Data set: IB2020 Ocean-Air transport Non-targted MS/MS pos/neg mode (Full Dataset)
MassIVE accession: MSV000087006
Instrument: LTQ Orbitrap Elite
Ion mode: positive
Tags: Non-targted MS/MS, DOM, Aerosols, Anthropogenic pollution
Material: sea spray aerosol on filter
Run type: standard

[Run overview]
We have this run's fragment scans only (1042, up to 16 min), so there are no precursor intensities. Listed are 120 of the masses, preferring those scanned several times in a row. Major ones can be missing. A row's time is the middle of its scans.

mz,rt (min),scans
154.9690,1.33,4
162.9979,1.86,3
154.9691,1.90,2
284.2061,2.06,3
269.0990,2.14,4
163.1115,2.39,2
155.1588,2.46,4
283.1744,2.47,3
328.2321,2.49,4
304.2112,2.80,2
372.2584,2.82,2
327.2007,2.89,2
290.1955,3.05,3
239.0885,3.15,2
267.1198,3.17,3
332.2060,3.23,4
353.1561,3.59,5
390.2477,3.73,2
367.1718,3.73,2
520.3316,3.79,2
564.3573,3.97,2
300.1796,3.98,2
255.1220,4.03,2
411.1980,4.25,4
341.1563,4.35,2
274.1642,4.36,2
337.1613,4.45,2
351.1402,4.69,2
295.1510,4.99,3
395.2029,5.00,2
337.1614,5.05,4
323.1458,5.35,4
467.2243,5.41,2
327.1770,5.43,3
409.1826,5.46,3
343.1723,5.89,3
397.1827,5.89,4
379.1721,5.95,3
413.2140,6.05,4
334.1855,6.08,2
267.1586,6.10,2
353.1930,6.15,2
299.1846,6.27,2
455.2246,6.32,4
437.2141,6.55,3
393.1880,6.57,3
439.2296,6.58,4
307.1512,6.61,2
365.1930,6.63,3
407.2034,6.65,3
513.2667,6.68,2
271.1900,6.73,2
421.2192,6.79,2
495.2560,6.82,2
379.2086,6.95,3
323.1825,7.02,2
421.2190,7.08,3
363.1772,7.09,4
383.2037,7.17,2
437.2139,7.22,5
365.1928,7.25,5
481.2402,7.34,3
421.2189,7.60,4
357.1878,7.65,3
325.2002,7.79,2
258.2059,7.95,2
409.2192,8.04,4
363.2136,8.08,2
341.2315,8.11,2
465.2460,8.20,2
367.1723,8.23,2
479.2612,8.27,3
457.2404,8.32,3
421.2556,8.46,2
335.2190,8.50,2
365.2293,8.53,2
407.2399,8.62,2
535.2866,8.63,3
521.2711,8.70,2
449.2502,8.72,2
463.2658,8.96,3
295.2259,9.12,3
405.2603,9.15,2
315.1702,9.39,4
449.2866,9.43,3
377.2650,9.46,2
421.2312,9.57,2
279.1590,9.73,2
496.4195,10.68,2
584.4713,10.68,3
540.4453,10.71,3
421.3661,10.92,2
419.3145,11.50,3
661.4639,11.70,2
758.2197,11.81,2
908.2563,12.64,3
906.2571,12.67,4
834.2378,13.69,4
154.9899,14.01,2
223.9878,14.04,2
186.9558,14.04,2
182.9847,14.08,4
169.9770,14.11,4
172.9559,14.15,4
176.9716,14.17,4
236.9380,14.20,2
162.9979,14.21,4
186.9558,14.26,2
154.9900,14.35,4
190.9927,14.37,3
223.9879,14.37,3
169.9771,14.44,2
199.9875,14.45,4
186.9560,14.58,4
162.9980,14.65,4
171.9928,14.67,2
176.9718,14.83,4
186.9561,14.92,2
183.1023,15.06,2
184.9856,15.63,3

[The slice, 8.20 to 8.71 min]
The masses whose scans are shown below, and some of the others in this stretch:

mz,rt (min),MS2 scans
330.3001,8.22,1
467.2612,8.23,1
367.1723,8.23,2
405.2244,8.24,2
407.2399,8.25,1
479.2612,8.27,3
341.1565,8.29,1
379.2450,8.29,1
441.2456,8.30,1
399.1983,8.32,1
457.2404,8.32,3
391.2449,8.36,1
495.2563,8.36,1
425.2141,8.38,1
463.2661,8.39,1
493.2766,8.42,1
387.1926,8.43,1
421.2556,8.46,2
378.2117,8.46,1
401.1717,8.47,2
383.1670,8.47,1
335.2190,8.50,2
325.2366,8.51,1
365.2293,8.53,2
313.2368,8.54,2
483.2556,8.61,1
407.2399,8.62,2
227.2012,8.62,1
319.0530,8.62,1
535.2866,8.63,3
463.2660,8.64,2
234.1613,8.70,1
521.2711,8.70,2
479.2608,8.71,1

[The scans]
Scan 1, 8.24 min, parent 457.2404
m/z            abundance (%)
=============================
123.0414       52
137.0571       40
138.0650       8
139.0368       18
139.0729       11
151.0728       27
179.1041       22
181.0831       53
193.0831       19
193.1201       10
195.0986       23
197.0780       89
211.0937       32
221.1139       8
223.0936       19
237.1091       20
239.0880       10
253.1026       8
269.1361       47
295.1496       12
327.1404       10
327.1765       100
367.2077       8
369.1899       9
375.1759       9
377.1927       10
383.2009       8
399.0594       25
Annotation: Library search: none. Ranked ion formulas (unconfirmed): C21H38NaO9+, score 0.13.

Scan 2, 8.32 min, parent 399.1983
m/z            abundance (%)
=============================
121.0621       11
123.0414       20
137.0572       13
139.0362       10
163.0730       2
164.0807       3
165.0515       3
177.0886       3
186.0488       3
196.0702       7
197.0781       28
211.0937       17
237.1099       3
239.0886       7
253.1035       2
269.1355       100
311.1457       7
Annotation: Ion formula probably C18H32NaO8+. A better scan would help confirm this.
Assigned peaks: 121.0621: C6H10NaO+; 123.0414: C5H8NaO2+; 137.0572: C6H10NaO2+; 139.0362: C5H8NaO3+; 197.0781: C8H14NaO4+; 211.0937: C9H16NaO4+; 239.0886: C10H16NaO5+

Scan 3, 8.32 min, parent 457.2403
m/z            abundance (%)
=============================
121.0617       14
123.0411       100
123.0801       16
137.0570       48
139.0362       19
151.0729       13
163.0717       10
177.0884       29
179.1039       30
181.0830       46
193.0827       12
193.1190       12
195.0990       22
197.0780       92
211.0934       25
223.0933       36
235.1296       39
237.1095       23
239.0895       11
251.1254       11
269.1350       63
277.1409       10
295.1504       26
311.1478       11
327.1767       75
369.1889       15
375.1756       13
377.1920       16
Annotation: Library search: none. Ranked ion formulas (unconfirmed): C21H38NaO9+, score 0.15.

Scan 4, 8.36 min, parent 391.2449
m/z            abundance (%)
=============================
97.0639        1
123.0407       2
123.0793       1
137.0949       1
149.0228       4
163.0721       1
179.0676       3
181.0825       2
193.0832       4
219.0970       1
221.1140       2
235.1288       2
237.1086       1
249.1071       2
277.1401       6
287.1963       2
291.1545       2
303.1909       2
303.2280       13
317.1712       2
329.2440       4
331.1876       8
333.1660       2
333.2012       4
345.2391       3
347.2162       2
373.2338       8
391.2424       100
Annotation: Ion C21H36NaO5+, likely [M+Na]+ of C21H36O5; structure open.
Assigned peaks: 97.0639: C6H9O+; 123.0407: C5H8NaO2+; 137.0949: C9H13O+; 149.0228: C8H5O3+; 163.0721: C8H12NaO2+; 179.0676: C8H12NaO3+; 181.0825: C8H14NaO3+; 193.0832: C9H14NaO3+; 219.0970: C11H16NaO3+; 221.1140: C11H18NaO3+; 235.1288: C12H20NaO3+; 237.1086: C11H18NaO4+; 249.1071: C12H18NaO4+; 277.1401: C14H22NaO4+; 287.1963: C17H28NaO2+; 291.1545: C15H24NaO4+; 303.1909: C17H28NaO3+; 303.2280: C18H32NaO2+; 317.1712: C17H26NaO4+; 329.2440: C20H34NaO2+; 331.1876: C18H28NaO4+; 333.1660: C17H26NaO5+; 333.2012: C18H30NaO4+; 345.2391: C20H34NaO3+; 347.2162: C19H32NaO4+; 373.2338: C21H34NaO4+; 391.2424: C21H36NaO5+ (precursor)

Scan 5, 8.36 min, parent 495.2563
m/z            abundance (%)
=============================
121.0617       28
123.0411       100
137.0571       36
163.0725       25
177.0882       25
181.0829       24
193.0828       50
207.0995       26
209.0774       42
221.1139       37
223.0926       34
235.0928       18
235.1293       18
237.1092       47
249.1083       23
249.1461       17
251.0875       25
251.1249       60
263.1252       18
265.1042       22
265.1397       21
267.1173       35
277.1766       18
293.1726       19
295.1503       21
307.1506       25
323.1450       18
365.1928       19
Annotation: Ion formula probably C24H40NaO9+. Another ion of the same compound would help confirm this.
Assigned peaks: 121.0617: C6H10NaO+; 123.0411: C5H8NaO2+; 137.0571: C6H10NaO2+; 163.0725: C8H12NaO2+; 177.0882: C9H14NaO2+; 181.0829: C8H14NaO3+; 193.0828: C9H14NaO3+; 209.0774: C9H14NaO4+; 221.1139: C11H18NaO3+; 223.0926: C10H16NaO4+; 235.0928: C11H16NaO4+; 235.1293: C12H20NaO3+; 237.1092: C11H18NaO4+; 249.1083: C12H18NaO4+; 251.0875: C11H16NaO5+; 265.1397: C13H22NaO4+; 295.1503: C14H24NaO5+; 323.1450: C15H24NaO6+

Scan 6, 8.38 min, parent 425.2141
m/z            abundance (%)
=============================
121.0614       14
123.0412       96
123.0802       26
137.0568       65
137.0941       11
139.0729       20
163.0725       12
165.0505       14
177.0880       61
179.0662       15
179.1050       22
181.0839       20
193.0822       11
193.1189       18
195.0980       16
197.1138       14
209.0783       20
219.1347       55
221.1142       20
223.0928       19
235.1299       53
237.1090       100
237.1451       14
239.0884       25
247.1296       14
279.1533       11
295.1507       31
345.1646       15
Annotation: Ion C20H34NaO8+, likely [M+Na]+ of C20H34O8; structure open.
Assigned peaks: 121.0614: C6H10NaO+; 123.0412: C5H8NaO2+; 137.0568: C6H10NaO2+; 137.0941: C7H14NaO+; 139.0729: C6H12NaO2+; 163.0725: C8H12NaO2+; 165.0505: C7H10NaO3+; 177.0880: C9H14NaO2+; 179.0662: C8H12NaO3+; 179.1050: C11H15O2+; 193.0822: C9H14NaO3+; 193.1189: C10H18NaO2+; 195.0980: C9H16NaO3+; 197.1138: C9H18NaO3+; 209.0783: C9H14NaO4+; 219.1347: C12H20NaO2+; 221.1142: C11H18NaO3+; 223.0928: C10H16NaO4+; 235.1299: C12H20NaO3+; 237.1090: C11H18NaO4+; 237.1451: C12H22NaO3+; 239.0884: C10H16NaO5+; 247.1296: C13H20NaO3+

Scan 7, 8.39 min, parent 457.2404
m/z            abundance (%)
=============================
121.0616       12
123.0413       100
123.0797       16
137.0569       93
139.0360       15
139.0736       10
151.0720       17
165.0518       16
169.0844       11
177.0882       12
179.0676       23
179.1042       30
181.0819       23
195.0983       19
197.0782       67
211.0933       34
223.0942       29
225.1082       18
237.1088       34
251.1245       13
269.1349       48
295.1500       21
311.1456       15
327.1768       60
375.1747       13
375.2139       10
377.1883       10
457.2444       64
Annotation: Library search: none. Ranked ion formulas (unconfirmed): C21H38NaO9+, score 0.14.

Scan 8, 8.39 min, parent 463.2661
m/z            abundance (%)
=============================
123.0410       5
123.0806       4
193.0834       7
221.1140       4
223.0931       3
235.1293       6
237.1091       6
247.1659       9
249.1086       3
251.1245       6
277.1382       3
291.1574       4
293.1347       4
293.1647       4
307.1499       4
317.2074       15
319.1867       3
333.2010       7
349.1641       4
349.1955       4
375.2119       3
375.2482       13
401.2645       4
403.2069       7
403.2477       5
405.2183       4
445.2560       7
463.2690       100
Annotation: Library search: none. Ranked ion formulas (unconfirmed): C24H40NaO7+, score 0.44. Precursor loses H2O to 445.2560, C6H10O4 to 317.2074.

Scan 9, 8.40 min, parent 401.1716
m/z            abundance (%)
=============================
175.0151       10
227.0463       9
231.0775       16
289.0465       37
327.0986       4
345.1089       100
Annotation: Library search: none. Ranked ion formulas (unconfirmed): C19H30O7P+, score 0.41; C24H26NaO4+, score 0.12. Precursor loses C4H8 to 345.1089.

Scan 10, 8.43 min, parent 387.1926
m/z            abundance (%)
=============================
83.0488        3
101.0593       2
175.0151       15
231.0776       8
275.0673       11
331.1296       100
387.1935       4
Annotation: Ion formula probably C21H27N2O5+. A better scan would help confirm this.
Assigned peaks: 331.1296: C17H19N2O5+; 387.1935: C21H27N2O5+ (precursor)

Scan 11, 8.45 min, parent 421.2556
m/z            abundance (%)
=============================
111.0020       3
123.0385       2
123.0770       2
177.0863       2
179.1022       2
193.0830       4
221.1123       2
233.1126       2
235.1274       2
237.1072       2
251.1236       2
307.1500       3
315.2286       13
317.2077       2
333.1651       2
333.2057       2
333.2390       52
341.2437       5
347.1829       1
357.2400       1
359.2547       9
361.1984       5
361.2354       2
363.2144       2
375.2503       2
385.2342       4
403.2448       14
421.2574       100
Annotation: Ion C22H38NaO6+, likely [M+Na]+ of C22H38O6; structure open.
Assigned peaks: 193.0830: C9H14NaO3+; 251.1236: C12H20NaO4+; 307.1500: C15H24NaO5+; 333.2057: C20H29O4+; 341.2437: C21H34NaO2+; 359.2547: C21H36NaO3+; 361.1984: C19H30NaO5+; 403.2448: C22H36NaO5+; 421.2574: C22H38NaO6+ (precursor)

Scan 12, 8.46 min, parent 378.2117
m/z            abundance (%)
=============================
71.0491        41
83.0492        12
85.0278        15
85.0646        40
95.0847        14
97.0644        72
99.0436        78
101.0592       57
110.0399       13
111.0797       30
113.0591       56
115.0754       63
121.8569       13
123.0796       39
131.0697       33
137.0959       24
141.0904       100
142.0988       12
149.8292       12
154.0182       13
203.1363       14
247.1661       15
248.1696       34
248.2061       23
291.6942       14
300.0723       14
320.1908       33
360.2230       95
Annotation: Ion formula probably C17H32NO8+. A better scan would help confirm this.
Assigned peaks: 71.0491: C4H7O+; 83.0492: C5H7O+; 85.0278: C4H5O2+; 85.0646: C5H9O+; 95.0847: C7H11+; 97.0644: C6H9O+; 99.0436: C5H7O2+; 101.0592: C5H9O2+; 111.0797: C7H11O+; 113.0591: C6H9O2+; 115.0754: C6H11O2+; 131.0697: C6H11O3+; 137.0959: C9H13O+; 141.0904: C8H13O2+

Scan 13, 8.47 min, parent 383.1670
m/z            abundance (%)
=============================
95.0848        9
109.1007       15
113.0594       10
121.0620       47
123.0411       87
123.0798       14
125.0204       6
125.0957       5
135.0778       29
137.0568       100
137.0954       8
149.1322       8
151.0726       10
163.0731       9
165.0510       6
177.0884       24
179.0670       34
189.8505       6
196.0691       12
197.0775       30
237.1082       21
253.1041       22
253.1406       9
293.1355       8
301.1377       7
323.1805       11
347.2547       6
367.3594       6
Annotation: Ion formula probably C17H28NaO8+. Another ion of the same compound would help confirm this.
Assigned peaks: 95.0848: C7H11+; 109.1007: C8H13+; 113.0594: C6H9O2+; 121.0620: C6H10NaO+; 123.0411: C5H8NaO2+; 125.0204: C4H6NaO3+; 125.0957: C8H13O+; 135.0778: C7H12NaO+; 137.0568: C6H10NaO2+; 137.0954: C9H13O+; 149.1322: C11H17+; 151.0726: C7H12NaO2+; 163.0731: C8H12NaO2+; 165.0510: C7H10NaO3+; 177.0884: C9H14NaO2+; 179.0670: C8H12NaO3+; 197.0775: C8H14NaO4+; 237.1082: C11H18NaO4+

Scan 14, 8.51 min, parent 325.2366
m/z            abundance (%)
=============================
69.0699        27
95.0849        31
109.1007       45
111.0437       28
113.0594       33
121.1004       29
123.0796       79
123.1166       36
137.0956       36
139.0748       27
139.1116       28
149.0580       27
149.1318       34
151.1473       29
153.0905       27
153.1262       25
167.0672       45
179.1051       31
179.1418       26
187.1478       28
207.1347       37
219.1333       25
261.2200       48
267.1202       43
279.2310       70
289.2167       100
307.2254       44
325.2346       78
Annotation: Ion C19H33O4+, likely [M+H]+ of C19H32O4; structure open.
Assigned peaks: 69.0699: C5H9+; 95.0849: C7H11+; 109.1007: C8H13+; 111.0437: C6H7O2+; 113.0594: C6H9O2+; 121.1004: C9H13+; 123.1166: C9H15+; 137.0956: C9H13O+; 139.0748: C8H11O2+; 139.1116: C9H15O+; 149.0580: C9H9O2+; 149.1318: C11H17+; 151.1473: C11H19+; 153.0905: C9H13O2+; 153.1262: C10H17O+; 179.1051: C11H15O2+; 179.1418: C12H19O+; 261.2200: C18H29O+; 279.2310: C18H31O2+; 289.2167: C19H29O2+; 307.2254: C19H31O3+; 325.2346: C19H33O4+ (precursor)
Chance of each structure for C19H32O4 [M+H]+: 0.13 Protolichesterinic acid, C=C1C(=O)OC(CCCCCCCCCCCCC)C1C(=O)O; 0.07 [(2R)-4-methyl-5-oxo-2-tridecyl-2H-furan-3-yl] formate, CCCCCCCCCCCCCC1OC(=O)C(C)=C1OC=O; 0.80 none of these

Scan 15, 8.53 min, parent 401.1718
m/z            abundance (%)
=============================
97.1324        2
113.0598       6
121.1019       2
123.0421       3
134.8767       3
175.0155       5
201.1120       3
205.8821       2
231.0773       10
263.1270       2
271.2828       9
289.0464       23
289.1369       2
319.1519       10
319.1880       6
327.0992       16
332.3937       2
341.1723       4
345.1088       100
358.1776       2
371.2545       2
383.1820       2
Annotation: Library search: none. Ranked ion formulas (unconfirmed): C19H30O7P+, score 0.34. Precursor loses C4H8 to 345.1088. Low-mass fragments fit 113.0598 C6H9O2+.

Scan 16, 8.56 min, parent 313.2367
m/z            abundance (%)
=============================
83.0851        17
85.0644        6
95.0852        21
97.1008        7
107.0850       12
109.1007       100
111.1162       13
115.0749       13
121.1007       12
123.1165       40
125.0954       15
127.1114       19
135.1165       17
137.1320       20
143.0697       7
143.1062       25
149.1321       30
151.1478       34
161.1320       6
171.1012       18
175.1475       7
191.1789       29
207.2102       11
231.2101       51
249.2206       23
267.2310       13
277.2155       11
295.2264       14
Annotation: Ion C18H33O4+, likely [M+H]+ of C18H32O4; structure open.
Assigned peaks: 83.0851: C6H11+; 85.0644: C5H9O+; 95.0852: C7H11+; 97.1008: C7H13+; 107.0850: C8H11+; 109.1007: C8H13+; 111.1162: C8H15+; 115.0749: C6H11O2+; 121.1007: C9H13+; 123.1165: C9H15+; 125.0954: C8H13O+; 127.1114: C8H15O+; 135.1165: C10H15+; 137.1320: C10H17+; 143.0697: C7H11O3+; 143.1062: C8H15O2+; 149.1321: C11H17+; 151.1478: C11H19+; 161.1320: C12H17+; 171.1012: C9H15O3+; 191.1789: C14H23+; 207.2102: C15H27+; 231.2101: C17H27+; 249.2206: C17H29O+; 267.2310: C17H31O2+; 277.2155: C18H29O2+; 295.2264: C18H31O3+

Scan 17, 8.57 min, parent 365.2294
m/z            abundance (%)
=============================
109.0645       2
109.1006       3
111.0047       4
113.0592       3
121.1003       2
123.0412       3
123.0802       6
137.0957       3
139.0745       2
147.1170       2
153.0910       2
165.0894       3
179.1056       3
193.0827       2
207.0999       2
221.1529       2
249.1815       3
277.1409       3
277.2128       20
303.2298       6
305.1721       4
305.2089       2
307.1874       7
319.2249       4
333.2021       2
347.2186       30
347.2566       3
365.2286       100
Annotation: Ion C19H34NaO5+, likely [M+Na]+ of C19H34O5; structure open.
Assigned peaks: 109.0645: C7H9O+; 109.1006: C8H13+; 111.0047: C3H4NaO3+; 113.0592: C6H9O2+; 121.1003: C9H13+; 123.0412: C5H8NaO2+; 137.0957: C9H13O+; 139.0745: C8H11O2+; 147.1170: C11H15+; 153.0910: C9H13O2+; 165.0894: C10H13O2+; 179.1056: C11H15O2+; 193.0827: C9H14NaO3+; 207.0999: C10H16NaO3+; 221.1529: C14H21O2+; 249.1815: C14H26NaO2+; 277.1409: C14H22NaO4+; 277.2128: C16H30NaO2+; 303.2298: C18H32NaO2+; 305.1721: C16H26NaO4+; 319.2249: C18H32NaO3+; 333.2021: C18H30NaO4+; 347.2186: C19H32NaO4+; 365.2286: C19H34NaO5+ (precursor)

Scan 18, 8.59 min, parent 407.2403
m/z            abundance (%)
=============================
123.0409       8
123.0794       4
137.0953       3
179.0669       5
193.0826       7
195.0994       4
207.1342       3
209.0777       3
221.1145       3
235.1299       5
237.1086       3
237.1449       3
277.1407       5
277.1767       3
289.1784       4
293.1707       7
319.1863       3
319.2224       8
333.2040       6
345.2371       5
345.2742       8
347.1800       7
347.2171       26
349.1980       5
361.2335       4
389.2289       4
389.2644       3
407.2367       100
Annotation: Ion formula probably C21H36NaO6+. A better scan would help confirm this.
Assigned peaks: 123.0409: C5H8NaO2+; 137.0953: C9H13O+; 179.0669: C8H12NaO3+; 193.0826: C9H14NaO3+; 207.1342: C11H20NaO2+; 209.0777: C9H14NaO4+; 221.1145: C11H18NaO3+; 235.1299: C12H20NaO3+; 237.1086: C11H18NaO4+; 237.1449: C12H22NaO3+; 277.1407: C14H22NaO4+; 293.1707: C15H26NaO4+; 319.1863: C17H28NaO4+; 319.2224: C18H32NaO3+; 345.2371: C20H34NaO3+; 347.1800: C18H28NaO5+; 347.2171: C19H32NaO4+; 361.2335: C20H34NaO4+; 389.2289: C21H34NaO5+; 407.2367: C21H36NaO6+ (precursor)

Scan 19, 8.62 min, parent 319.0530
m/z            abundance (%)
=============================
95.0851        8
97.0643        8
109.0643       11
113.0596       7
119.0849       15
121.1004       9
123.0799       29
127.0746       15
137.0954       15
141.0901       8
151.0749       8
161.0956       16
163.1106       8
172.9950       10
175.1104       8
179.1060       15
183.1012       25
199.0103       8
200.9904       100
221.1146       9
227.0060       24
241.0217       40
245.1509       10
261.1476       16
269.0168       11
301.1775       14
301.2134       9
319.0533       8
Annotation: Ion C13H20BrO4+, likely [M+H]+ of C13H19BrO4; structure open.
Assigned peaks: 95.0851: C7H11+; 97.0643: C6H9O+; 109.0643: C7H9O+; 113.0596: C6H9O2+; 119.0849: C9H11+; 121.1004: C9H13+; 127.0746: C7H11O2+; 137.0954: C9H13O+; 141.0901: C8H13O2+; 151.0749: C9H11O2+; 161.0956: C11H13O+; 163.1106: C11H15O+; 172.9950: C7H10Br+; 175.1104: C12H15O+; 179.1060: C11H15O2+; 183.1012: C10H15O3+; 199.0103: C9H12Br+; 200.9904: C8H10BrO+; 221.1146: C13H17O3+; 227.0060: C10H12BrO+; 241.0217: C11H14BrO+; 269.0168: C12H14BrO2+; 319.0533: C13H20BrO4+ (precursor)

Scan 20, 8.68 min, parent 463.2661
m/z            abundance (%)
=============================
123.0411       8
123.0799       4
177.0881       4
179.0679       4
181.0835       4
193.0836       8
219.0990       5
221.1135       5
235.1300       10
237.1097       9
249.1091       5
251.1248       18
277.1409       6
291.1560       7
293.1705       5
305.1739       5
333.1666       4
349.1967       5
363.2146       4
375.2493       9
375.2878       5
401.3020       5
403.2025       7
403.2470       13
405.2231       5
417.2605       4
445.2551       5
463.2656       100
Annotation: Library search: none. Ranked ion formulas (unconfirmed): C24H40NaO7+, score 0.54; C25H36N4NaO3+, score 0.09. The first would be C24H40O7 as [M+Na]+. Under C24H40NaO7+: assigned product ions: 445.2551 C24H38NaO6+, 417.2605 C23H38NaO5+, 403.2470 C24H35O5+, 349.1967 C18H30NaO5+, 333.1666 C17H26NaO5+, 305.1739 C18H25O4+, 293.1705 C15H26NaO4+, 251.1248 C12H20NaO4+, 249.1091 C12H18NaO4+, 235.1300 C12H20NaO3+, 221.1135 C11H18NaO3+, 181.0835 C8H14NaO3+, 179.0679 C8H12NaO3+, 177.0881 C9H14NaO2+, 123.0411 C5H8NaO2+. Precursor loses H2O to 445.2551, CH2O2 to 417.2605.

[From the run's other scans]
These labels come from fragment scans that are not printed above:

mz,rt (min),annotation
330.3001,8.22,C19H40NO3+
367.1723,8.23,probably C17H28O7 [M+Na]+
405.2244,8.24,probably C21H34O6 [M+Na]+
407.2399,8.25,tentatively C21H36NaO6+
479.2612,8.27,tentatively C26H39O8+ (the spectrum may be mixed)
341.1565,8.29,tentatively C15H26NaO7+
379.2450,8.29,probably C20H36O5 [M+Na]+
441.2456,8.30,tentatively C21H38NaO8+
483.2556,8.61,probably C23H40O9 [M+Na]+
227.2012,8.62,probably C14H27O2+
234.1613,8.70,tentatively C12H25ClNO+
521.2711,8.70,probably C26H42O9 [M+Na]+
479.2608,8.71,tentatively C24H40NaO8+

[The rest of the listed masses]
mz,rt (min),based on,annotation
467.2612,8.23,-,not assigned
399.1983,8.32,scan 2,tentatively C18H32NaO8+
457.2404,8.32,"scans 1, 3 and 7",not assigned
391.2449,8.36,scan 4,probably C21H36O5 [M+Na]+
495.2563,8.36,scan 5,tentatively C24H40NaO9+
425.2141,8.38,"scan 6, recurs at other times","probably C20H34O8 [M+Na]+ (perhaps background, or a peak's tail)"
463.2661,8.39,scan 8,not assigned
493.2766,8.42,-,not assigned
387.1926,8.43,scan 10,tentatively C21H27N2O5+
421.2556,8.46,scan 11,probably C22H38O6 [M+Na]+
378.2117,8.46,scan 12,tentatively C17H32NO8+
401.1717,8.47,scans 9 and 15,not assigned
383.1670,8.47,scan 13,tentatively C17H28NaO8+
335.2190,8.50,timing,probably [M+Na]+ of the molecule that gives 313.2368 (C18H32O4)
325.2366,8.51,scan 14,probably C19H32O4 [M+H]+
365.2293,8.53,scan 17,probably C19H34O5 [M+Na]+
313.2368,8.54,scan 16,probably C18H32O4 [M+H]+
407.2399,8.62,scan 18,tentatively C21H36NaO6+
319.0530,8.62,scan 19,probably C13H19BrO4 [M+H]+
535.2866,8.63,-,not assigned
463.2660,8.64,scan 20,not assigned

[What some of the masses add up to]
- At 8.54 min, 2 masses probably come from one molecule, C18H32O4: 313.2368 [M+H]+ and 335.2190 [M+Na]+.